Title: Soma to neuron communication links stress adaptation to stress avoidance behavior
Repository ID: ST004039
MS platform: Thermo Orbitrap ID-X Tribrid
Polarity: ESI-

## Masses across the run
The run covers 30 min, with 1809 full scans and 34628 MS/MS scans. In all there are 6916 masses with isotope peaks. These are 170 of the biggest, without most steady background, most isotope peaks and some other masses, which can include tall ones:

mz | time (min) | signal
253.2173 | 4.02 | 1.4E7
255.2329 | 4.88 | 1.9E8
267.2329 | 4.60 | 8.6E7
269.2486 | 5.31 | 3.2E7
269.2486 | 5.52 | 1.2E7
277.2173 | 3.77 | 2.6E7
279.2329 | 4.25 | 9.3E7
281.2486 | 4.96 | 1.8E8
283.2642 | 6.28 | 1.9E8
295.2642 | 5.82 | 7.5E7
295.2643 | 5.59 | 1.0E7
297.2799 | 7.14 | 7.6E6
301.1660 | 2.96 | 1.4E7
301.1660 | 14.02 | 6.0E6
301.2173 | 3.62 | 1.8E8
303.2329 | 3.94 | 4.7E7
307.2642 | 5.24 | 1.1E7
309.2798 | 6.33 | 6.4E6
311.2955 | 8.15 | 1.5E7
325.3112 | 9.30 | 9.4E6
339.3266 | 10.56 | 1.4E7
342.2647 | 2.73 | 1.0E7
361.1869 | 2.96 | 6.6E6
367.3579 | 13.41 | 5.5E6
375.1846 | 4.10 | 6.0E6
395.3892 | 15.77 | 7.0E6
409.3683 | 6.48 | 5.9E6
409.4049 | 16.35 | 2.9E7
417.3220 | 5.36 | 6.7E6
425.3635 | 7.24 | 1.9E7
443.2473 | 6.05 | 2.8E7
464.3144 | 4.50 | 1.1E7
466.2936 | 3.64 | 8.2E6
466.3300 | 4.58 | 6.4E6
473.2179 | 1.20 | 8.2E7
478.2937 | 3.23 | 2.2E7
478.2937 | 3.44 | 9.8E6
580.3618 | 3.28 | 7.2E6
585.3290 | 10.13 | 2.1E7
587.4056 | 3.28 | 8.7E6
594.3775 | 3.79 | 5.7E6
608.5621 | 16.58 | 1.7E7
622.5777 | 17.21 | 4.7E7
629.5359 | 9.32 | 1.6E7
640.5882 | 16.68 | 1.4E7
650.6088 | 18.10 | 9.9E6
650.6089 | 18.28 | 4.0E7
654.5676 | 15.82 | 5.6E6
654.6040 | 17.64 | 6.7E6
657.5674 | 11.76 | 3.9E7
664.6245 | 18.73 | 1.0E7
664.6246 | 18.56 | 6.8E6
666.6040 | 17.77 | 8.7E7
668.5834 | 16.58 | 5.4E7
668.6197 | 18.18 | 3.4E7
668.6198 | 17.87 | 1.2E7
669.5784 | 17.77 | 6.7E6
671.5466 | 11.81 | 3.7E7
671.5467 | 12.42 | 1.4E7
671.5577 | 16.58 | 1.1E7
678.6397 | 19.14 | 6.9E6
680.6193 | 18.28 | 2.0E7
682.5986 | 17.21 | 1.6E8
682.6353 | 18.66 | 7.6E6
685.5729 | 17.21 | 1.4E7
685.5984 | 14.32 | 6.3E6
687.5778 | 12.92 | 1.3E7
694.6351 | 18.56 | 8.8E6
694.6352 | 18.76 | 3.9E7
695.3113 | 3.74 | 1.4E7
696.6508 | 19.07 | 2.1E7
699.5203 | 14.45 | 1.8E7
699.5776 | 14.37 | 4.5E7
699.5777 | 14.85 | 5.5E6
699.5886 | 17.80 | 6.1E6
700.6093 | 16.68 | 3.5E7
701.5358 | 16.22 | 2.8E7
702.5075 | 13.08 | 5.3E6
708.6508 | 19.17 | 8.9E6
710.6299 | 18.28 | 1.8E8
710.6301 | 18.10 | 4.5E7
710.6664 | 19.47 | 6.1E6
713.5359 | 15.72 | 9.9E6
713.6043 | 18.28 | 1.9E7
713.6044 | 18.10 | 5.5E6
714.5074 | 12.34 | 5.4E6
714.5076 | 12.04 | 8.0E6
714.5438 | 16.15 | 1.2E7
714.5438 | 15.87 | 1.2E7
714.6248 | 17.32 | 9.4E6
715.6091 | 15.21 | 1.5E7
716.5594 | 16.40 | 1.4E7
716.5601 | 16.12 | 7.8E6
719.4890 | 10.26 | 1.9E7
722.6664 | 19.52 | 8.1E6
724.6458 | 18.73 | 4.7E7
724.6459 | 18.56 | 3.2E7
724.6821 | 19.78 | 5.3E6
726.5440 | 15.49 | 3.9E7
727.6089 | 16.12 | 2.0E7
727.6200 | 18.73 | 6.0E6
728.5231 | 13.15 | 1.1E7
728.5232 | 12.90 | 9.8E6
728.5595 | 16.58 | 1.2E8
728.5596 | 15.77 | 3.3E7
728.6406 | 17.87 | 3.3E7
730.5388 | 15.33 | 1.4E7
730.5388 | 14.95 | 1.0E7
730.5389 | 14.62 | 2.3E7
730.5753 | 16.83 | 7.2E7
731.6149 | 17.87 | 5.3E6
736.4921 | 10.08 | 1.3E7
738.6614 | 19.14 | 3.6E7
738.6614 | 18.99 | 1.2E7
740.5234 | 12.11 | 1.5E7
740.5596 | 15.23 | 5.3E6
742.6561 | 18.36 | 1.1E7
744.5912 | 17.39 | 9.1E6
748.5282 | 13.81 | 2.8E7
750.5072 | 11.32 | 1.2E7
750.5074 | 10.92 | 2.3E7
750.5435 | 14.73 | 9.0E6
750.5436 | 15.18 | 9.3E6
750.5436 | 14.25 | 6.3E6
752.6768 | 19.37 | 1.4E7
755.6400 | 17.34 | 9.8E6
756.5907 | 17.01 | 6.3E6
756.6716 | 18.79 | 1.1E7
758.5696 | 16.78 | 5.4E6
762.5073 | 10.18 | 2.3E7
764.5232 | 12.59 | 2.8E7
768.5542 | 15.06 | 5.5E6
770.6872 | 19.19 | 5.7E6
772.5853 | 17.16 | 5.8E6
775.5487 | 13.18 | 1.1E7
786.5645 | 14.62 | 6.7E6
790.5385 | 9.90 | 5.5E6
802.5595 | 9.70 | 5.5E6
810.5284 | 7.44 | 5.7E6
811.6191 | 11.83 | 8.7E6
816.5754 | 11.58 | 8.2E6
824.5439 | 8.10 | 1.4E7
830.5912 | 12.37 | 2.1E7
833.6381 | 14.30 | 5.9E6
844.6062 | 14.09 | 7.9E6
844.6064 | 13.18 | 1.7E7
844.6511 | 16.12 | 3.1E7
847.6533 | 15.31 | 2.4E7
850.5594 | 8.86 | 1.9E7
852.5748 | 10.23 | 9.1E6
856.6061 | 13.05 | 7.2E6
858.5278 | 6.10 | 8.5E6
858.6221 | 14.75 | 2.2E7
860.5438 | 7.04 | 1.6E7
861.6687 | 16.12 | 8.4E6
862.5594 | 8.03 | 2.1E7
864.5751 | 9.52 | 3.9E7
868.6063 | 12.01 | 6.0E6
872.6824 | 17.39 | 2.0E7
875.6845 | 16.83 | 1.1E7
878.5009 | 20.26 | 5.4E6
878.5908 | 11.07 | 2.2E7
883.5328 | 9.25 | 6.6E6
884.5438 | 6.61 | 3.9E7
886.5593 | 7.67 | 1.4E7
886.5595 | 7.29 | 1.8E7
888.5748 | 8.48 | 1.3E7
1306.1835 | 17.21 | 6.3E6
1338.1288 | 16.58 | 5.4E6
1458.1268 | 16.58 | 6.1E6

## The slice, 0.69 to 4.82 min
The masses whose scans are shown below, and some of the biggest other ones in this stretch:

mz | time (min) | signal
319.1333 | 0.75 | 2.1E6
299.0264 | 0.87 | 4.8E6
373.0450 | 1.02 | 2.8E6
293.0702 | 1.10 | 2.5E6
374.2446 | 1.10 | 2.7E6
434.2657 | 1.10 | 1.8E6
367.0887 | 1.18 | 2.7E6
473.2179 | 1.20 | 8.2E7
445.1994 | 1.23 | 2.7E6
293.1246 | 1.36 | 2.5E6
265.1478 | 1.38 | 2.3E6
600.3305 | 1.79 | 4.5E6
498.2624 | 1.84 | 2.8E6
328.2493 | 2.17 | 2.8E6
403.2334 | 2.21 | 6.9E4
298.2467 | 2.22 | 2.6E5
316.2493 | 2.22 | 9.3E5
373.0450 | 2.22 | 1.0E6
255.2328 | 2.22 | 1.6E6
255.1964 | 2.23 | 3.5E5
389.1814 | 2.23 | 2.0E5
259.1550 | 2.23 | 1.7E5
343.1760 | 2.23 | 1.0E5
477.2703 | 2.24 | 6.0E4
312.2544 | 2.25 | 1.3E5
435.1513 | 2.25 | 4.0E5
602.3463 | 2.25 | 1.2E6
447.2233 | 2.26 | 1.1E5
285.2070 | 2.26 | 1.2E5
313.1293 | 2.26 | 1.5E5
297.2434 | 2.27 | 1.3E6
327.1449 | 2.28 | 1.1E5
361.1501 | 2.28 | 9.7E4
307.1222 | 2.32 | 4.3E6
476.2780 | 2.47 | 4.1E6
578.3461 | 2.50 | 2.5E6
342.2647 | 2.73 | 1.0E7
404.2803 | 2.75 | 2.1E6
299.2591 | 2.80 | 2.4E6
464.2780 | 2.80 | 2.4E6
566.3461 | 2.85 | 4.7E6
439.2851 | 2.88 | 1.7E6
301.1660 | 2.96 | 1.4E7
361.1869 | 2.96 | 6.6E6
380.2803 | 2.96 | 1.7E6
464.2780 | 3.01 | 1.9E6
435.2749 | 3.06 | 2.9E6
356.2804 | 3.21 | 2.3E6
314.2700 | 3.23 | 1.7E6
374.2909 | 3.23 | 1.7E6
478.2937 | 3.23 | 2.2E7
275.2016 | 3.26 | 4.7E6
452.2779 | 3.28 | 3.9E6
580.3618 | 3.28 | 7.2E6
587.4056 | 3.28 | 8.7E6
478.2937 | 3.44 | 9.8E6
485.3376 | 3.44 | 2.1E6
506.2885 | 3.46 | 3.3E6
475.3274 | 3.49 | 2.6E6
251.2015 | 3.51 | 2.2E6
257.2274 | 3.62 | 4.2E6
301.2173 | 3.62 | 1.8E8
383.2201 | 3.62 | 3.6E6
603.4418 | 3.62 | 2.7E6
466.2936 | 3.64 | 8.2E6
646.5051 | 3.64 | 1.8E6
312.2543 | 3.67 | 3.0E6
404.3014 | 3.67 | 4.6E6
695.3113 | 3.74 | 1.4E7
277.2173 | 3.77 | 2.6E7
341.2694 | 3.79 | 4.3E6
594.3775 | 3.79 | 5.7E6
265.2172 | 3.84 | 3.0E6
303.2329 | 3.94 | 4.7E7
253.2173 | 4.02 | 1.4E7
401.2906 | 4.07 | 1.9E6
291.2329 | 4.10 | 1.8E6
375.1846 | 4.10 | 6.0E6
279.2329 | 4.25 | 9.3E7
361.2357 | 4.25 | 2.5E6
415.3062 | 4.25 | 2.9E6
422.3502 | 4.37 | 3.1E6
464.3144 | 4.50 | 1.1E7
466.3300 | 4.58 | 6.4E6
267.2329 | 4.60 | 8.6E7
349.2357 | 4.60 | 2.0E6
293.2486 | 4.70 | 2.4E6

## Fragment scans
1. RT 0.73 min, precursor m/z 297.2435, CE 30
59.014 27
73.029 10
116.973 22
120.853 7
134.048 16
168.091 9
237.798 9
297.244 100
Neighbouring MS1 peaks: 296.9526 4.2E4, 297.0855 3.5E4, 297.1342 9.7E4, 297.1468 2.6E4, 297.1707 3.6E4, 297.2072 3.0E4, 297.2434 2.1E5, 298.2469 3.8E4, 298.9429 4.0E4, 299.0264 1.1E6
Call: Tentative composition C18H33O3-. The spectrum may be mixed.

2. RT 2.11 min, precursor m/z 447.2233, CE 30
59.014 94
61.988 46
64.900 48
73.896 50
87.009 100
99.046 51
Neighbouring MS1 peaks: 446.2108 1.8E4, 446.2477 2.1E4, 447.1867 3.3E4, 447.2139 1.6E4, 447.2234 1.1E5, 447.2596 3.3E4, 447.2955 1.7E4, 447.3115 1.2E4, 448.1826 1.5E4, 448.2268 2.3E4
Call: Tentative composition C21H35O10-.
Fragment ions: 99.046 C5H7O2- | 87.009 C3H3O3- | 59.014 C2H3O2-

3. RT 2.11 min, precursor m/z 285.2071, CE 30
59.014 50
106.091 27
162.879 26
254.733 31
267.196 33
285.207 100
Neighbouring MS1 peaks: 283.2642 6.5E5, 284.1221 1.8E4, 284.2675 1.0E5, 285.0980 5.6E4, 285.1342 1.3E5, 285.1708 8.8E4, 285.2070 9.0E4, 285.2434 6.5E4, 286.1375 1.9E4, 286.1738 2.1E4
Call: The ion is C16H29O4-. The spectrum may be mixed.

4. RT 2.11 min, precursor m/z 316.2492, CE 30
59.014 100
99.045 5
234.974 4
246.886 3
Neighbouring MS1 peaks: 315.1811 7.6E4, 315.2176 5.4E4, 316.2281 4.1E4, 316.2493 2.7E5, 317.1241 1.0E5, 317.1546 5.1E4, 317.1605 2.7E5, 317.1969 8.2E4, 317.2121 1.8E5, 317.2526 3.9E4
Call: Tentative composition C17H34NO4-.
Fragment ions: 99.045 C5H7O2- | 59.014 C2H3O2-

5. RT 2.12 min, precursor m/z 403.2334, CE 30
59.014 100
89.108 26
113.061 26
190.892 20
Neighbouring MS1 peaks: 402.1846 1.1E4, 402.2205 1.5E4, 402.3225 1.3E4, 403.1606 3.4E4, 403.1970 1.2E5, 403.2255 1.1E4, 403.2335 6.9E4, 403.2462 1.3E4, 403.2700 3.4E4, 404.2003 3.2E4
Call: The ion is C20H35O8-.
Fragment ions: 113.061 C6H9O2- | 59.014 C2H3O2-

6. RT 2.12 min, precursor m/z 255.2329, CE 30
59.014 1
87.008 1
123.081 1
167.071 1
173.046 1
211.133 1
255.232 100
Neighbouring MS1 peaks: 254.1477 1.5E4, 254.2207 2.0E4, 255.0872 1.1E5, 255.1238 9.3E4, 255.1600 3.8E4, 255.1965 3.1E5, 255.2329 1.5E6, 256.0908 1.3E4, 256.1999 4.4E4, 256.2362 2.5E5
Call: C16H31O2-; most likely C16H32O2 as [M-H]-. No structure assigned.

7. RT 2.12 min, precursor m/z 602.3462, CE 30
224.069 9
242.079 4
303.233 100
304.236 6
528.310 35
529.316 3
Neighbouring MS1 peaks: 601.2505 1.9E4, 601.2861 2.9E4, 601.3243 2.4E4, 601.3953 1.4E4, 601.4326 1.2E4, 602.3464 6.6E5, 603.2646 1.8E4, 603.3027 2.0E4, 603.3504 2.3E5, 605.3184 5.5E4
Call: Probably LPC 20:4, C28H50NO7P, as [M+CH3COO]-.
Fragment ions: 528.310 C27H47NO7P- (loss of C3H6O2) | 303.233 C20H31O2- | 224.069 C7H15NO5P-

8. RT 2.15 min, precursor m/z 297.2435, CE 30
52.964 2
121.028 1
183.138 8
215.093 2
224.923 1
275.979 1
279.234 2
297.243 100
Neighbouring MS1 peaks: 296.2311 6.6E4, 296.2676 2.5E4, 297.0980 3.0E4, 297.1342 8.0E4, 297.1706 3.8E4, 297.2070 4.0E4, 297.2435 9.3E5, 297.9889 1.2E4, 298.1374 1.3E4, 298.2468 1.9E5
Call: A weak lead: FA 18:1;O, C18H34O3, [M-H]-.

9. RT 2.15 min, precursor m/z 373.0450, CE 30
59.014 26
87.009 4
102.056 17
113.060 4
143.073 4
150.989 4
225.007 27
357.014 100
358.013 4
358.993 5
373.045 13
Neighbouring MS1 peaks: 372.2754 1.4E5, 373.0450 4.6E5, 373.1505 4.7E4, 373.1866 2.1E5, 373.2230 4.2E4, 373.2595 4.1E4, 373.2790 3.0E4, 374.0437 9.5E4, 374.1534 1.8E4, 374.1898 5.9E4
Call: Tentative formulas, best first: C15H18ClN2O3S2- 0.22. The spectrum may be mixed.

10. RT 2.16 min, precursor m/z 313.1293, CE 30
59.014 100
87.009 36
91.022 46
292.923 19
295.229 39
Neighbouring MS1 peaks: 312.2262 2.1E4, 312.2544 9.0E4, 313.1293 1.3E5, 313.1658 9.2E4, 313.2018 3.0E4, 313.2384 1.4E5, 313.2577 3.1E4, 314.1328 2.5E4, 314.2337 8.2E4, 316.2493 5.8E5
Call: Tentative composition C15H21O7-. This scan alone may not settle the call. The spectrum may be mixed.
Fragment ions: 87.009 C3H3O3- | 59.014 C2H3O2-

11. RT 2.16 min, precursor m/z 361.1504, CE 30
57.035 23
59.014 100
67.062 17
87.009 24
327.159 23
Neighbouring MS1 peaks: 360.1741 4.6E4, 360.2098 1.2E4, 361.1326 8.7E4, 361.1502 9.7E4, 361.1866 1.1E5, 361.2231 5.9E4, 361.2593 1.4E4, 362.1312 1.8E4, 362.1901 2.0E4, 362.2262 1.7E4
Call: The ion is C16H25O9-.
Fragment ions: 87.009 C3H3O3- | 59.014 C2H3O2- | 57.035 C3H5O-

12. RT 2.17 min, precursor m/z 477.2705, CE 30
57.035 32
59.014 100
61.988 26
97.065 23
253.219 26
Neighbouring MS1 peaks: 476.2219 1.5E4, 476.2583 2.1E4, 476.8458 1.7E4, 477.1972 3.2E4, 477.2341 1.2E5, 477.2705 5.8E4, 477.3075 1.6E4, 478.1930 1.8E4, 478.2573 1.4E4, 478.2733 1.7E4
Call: Not annotated. The spectrum may be mixed.

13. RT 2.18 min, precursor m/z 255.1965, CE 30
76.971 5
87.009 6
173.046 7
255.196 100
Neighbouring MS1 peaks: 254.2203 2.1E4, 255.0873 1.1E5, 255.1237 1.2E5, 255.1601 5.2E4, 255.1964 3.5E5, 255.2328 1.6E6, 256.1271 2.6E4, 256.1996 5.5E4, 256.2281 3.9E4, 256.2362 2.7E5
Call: Tentative composition C15H27O3-. The spectrum may be mixed.

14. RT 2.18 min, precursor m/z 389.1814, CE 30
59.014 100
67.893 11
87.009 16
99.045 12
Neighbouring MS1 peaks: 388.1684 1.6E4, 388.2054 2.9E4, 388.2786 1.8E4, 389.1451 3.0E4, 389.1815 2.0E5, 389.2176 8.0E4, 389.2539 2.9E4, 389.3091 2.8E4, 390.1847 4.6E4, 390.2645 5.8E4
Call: The ion is C18H29O9-.
Fragment ions: 99.045 C5H7O2- | 87.009 C3H3O3- | 59.014 C2H3O2-

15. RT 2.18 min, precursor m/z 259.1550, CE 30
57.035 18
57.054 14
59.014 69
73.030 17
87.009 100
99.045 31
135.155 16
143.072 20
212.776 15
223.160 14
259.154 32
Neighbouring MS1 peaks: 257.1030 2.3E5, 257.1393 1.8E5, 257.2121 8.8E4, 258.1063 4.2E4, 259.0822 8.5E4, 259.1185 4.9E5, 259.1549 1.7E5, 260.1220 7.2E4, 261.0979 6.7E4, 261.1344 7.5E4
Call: The ion is C13H23O5-.
Fragment ions: 259.154 C13H23O5- precursor | 143.072 C7H11O3- | 99.045 C5H7O2- | 87.009 C3H3O3- | 73.030 C3H5O2- | 59.014 C2H3O2- | 57.035 C3H5O-

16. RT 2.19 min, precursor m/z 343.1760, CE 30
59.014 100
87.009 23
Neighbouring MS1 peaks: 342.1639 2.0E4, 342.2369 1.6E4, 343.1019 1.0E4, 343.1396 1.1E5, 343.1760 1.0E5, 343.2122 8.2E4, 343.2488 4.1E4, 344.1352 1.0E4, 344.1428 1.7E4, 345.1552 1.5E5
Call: The ion is C17H27O7-.
Fragment ions: 87.009 C3H3O3- | 59.014 C2H3O2-

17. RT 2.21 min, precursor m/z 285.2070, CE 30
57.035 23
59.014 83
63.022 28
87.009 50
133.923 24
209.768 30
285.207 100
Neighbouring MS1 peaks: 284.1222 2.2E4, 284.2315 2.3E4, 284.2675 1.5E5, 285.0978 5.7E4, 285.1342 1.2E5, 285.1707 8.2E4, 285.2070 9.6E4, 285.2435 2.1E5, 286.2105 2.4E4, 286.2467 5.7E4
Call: Tentative composition C16H29O4-. The spectrum may be mixed.
Fragment ions: 285.207 C16H29O4- precursor | 87.009 C3H3O3- | 59.014 C2H3O2- | 57.035 C3H5O-

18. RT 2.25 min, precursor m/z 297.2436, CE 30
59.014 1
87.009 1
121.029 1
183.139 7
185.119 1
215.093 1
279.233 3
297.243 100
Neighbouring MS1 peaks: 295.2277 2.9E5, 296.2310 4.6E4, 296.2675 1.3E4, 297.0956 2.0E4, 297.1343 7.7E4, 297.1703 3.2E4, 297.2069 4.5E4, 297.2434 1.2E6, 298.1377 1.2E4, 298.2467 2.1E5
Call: The ion is C18H33O3-.
Fragment ions: 297.243 C18H33O3- precursor | 279.233 C18H31O2- (loss of H2O) | 185.119 C10H17O3- | 183.139 C11H19O2- | 87.009 C3H3O3- | 59.014 C2H3O2-

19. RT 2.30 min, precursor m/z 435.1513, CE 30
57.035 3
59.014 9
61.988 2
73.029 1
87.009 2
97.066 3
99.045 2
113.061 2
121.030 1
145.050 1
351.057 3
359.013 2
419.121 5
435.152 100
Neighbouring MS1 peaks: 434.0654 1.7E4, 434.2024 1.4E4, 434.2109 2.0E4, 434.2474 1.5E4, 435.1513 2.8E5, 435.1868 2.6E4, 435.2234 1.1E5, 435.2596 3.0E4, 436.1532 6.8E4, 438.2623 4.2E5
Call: Tentative formulas, best first: C19H23N4O8- 0.17.

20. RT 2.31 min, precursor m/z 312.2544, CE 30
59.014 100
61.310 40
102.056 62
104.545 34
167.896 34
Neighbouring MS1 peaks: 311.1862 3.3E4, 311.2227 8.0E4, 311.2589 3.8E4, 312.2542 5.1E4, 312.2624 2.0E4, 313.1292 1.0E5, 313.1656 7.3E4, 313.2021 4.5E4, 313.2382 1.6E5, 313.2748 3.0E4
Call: Tentative composition C18H34NO3-.
Fragment ions: 102.056 C4H8NO2- | 59.014 C2H3O2-

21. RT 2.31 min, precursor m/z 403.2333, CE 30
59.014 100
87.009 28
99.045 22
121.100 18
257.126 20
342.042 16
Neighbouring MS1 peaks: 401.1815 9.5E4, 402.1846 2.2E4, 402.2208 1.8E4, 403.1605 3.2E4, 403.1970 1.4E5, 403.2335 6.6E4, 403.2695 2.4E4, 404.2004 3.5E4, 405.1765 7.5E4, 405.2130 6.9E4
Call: The ion is C20H35O8-.
Fragment ions: 99.045 C5H7O2- | 87.009 C3H3O3- | 59.014 C2H3O2-

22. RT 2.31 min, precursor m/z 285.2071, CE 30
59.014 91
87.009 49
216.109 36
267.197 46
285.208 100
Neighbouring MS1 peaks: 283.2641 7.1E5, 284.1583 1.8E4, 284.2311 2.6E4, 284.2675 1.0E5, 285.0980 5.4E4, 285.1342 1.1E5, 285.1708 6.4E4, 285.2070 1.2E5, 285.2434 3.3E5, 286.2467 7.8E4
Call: The ion is C16H29O4-.
Fragment ions: 285.208 C16H29O4- precursor | 267.197 C16H27O3- (loss of H2O) | 87.009 C3H3O3- | 59.014 C2H3O2-

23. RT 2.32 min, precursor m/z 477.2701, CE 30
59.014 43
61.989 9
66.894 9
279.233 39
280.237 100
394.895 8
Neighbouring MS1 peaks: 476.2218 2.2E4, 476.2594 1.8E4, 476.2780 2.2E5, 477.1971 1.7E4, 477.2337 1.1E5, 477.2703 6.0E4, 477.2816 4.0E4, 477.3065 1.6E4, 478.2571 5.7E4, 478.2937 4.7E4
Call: Tentative composition C23H41O10-. Another ion of the same compound would help confirm this. Some main peaks are unassigned, so the spectrum may be mixed. The spectrum may be mixed.

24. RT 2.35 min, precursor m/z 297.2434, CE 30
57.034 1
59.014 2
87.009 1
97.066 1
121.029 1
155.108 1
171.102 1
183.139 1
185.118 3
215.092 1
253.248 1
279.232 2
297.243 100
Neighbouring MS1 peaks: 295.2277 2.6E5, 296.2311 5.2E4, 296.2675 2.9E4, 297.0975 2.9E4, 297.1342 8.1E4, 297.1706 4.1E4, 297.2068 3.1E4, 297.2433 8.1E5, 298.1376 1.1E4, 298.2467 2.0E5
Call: The ion is C18H33O3-.
Fragment ions: 297.243 C18H33O3- precursor | 279.232 C18H31O2- (loss of H2O) | 185.118 C10H17O3- | 183.139 C11H19O2- | 171.102 C9H15O3- | 155.108 C9H15O2- | 97.066 C6H9O- | 87.009 C3H3O3- | 59.014 C2H3O2- | 57.034 C3H5O-

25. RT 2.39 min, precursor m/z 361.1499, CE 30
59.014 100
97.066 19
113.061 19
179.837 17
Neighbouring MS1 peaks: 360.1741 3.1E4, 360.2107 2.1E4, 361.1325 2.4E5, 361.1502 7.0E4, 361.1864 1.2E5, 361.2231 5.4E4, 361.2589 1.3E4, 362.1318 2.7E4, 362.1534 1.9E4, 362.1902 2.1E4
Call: The ion is C16H25O9-.
Fragment ions: 113.061 C6H9O2- | 97.066 C6H9O- | 59.014 C2H3O2-

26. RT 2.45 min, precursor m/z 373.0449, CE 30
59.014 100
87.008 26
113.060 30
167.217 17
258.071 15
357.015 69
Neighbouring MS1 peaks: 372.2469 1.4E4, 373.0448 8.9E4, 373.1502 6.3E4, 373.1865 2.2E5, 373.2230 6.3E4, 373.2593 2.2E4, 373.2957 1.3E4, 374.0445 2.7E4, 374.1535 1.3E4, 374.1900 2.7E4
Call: No confident match or formula. The spectrum may be mixed.

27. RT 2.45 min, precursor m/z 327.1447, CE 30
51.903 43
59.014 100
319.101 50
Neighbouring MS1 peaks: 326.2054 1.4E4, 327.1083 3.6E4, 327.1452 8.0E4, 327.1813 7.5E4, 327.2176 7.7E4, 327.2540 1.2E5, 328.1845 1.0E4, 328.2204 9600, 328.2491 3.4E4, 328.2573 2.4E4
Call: Tentative composition C16H23O7-. The spectrum may be mixed.
Fragment ions: 59.014 C2H3O2-

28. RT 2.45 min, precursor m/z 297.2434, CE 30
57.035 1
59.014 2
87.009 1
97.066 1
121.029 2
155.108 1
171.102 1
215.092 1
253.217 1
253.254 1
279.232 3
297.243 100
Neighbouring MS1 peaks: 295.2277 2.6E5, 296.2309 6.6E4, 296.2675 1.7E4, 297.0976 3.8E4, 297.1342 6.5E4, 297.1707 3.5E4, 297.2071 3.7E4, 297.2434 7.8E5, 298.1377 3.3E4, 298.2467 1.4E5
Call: C18H33O3-; most likely C18H34O3 as [M-H]-. No structure assigned.
Fragment ions: 297.243 C18H33O3- precursor | 279.232 C18H31O2- (loss of H2O) | 253.254 C17H33O- (loss of CO2) | 253.217 C16H29O2- (loss of C2H4O) | 171.102 C9H15O3- | 155.108 C9H15O2- | 97.066 C6H9O- | 87.009 C3H3O3- | 59.014 C2H3O2- | 57.035 C3H5O-

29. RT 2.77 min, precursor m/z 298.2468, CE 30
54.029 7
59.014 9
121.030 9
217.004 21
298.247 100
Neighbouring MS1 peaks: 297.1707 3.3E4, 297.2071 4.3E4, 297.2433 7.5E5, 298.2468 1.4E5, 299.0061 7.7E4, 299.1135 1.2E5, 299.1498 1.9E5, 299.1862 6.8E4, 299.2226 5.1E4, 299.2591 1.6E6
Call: The ion is C18H33O3-. The selected precursor is its M+1 isotope peak.

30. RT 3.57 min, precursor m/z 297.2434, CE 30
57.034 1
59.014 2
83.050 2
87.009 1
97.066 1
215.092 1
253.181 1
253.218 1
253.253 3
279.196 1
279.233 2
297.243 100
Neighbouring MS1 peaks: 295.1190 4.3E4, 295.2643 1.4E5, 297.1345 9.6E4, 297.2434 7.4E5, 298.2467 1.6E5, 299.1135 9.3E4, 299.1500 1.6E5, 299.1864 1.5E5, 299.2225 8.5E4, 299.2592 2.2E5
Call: The ion is C18H33O3-.
Fragment ions: 297.243 C18H33O3- precursor | 279.233 C18H31O2- (loss of H2O) | 253.253 C17H33O- (loss of CO2) | 253.218 C16H29O2- (loss of C2H4O) | 253.181 C15H25O3- (loss of C3H8) | 97.066 C6H9O- | 87.009 C3H3O3- | 83.050 C5H7O- | 59.014 C2H3O2- | 57.034 C3H5O-

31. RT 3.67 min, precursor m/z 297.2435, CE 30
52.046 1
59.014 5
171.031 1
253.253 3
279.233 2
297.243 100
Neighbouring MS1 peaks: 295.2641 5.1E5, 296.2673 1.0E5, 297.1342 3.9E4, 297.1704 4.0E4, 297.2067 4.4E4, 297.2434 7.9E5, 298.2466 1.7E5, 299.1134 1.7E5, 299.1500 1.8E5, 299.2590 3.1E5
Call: C18H33O3-; most likely C18H34O3 as [M-H]-. No structure assigned.
Fragment ions: 297.243 C18H33O3- precursor | 279.233 C18H31O2- (loss of H2O) | 59.014 C2H3O2-

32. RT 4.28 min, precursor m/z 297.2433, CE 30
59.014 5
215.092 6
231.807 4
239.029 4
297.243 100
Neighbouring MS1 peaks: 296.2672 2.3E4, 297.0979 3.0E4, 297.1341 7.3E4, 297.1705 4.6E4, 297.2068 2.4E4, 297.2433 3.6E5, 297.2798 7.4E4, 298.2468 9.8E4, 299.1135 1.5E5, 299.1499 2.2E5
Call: Tentative composition C18H33O3-.

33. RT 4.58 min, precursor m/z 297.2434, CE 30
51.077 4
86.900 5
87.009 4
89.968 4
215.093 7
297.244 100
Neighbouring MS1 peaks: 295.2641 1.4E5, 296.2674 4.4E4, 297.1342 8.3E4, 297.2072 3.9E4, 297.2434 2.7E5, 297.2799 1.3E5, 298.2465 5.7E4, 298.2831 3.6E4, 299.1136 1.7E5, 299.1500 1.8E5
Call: The ion is C18H33O3-. This scan alone may not settle the call.

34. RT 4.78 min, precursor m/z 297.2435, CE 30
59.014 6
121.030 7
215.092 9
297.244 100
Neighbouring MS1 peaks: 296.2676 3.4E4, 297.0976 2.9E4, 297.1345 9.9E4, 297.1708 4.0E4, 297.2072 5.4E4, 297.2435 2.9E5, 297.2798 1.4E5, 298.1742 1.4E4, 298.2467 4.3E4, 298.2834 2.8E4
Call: The ion is C18H33O3-. The spectrum may be mixed.

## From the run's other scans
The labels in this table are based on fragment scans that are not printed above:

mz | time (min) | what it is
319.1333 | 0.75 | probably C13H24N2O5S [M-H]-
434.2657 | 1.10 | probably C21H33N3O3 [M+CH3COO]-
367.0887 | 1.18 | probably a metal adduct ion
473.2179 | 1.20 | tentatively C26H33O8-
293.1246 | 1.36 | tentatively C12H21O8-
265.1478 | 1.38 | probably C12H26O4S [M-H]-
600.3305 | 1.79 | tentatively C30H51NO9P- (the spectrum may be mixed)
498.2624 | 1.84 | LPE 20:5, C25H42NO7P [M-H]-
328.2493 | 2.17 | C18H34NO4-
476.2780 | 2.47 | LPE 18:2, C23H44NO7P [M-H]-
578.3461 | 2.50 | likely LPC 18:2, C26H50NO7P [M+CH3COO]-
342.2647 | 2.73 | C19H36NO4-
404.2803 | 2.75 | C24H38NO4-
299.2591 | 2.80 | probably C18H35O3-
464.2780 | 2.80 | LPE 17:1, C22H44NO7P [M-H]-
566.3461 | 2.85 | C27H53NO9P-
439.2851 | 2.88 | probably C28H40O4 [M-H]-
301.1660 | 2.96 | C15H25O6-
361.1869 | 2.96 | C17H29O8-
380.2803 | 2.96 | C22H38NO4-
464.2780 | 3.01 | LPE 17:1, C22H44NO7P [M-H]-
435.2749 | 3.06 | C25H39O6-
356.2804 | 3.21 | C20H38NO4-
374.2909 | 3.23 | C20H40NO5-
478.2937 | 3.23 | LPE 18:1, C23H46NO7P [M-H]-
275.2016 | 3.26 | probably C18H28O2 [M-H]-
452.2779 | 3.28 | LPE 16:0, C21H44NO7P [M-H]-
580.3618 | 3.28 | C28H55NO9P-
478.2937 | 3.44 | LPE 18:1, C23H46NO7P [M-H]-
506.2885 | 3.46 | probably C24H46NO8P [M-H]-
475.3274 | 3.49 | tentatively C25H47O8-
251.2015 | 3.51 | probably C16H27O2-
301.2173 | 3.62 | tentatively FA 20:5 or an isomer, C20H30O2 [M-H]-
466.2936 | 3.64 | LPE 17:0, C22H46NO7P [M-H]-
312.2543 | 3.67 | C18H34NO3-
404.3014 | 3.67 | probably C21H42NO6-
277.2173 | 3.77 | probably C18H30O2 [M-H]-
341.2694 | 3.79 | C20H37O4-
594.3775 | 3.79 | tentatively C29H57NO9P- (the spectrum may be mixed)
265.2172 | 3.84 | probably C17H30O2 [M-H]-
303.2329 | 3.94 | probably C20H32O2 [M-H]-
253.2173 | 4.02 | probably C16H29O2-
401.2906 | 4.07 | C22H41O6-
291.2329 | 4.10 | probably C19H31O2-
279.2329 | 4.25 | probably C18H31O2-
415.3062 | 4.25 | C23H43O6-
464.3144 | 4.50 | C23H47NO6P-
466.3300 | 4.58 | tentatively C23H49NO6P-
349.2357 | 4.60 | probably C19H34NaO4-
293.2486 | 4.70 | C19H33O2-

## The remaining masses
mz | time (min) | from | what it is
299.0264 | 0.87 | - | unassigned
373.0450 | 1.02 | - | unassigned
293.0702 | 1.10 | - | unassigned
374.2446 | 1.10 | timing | probably [M-H]- of the molecule that gives 434.2657 (C21H33N3O3)
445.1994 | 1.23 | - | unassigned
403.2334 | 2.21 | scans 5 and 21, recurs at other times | C20H35O8- (perhaps background, or a peak's tail)
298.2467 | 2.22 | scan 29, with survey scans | probably an isotope peak of 297.2434
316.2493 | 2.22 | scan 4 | tentatively C17H34NO4-
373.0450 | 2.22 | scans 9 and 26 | unassigned
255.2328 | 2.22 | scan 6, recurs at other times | probably C16H32O2 [M-H]- (perhaps background, or a peak's tail)
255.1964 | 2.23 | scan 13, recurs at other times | tentatively C15H27O3- (the spectrum may be mixed) (perhaps background, or a peak's tail)
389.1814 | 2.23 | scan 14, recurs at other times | C18H29O9- (perhaps background, or a peak's tail)
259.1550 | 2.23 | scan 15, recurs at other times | C13H23O5- (perhaps background, or a peak's tail)
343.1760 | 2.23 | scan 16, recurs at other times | C17H27O7- (perhaps background, or a peak's tail)
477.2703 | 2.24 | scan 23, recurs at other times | tentatively C23H41O10- (the spectrum may be mixed) (perhaps background, or a peak's tail)
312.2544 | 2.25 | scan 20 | tentatively C18H34NO3-
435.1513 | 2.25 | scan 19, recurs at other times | unassigned (perhaps background, or a peak's tail)
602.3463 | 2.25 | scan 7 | likely LPC 20:4, C28H50NO7P [M+CH3COO]-
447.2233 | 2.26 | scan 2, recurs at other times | tentatively C21H35O10- (perhaps background, or a peak's tail)
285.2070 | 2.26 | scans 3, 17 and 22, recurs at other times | probably C16H29O4- (the spectrum may be mixed) (perhaps background, or a peak's tail)
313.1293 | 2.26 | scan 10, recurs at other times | tentatively C15H21O7- (the spectrum may be mixed) (perhaps background, or a peak's tail)
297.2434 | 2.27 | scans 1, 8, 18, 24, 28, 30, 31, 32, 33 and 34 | tentatively FA 18:1;O, C18H34O3 [M-H]-
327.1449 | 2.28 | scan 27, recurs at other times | tentatively C16H23O7- (the spectrum may be mixed) (perhaps background, or a peak's tail)
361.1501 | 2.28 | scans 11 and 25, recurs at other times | C16H25O9- (perhaps background, or a peak's tail)
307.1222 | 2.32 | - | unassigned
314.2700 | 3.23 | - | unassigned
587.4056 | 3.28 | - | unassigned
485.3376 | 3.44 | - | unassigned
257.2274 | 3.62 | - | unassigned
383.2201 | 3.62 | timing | probably [M-H+CH3COONa]- of the molecule that gives 301.2173 (tentatively FA 20:5 or an isomer)
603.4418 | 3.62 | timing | probably [2M-H]- of the molecule that gives 301.2173 (tentatively FA 20:5 or an isomer)
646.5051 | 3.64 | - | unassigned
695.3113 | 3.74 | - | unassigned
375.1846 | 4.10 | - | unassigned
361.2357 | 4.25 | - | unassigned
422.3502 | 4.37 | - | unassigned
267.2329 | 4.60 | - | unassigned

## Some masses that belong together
- At 1.10 min, 2 masses probably come from one molecule, C21H33N3O3: 434.2657 [M+CH3COO]- and 374.2446 [M-H]-.
- At 3.62 min, 3 masses probably come from one molecule, tentatively FA 20:5 or an isomer (C20H30O2): 301.2173 [M-H]-, 383.2201 [M-H+CH3COONa]- and 603.4418 [2M-H]-.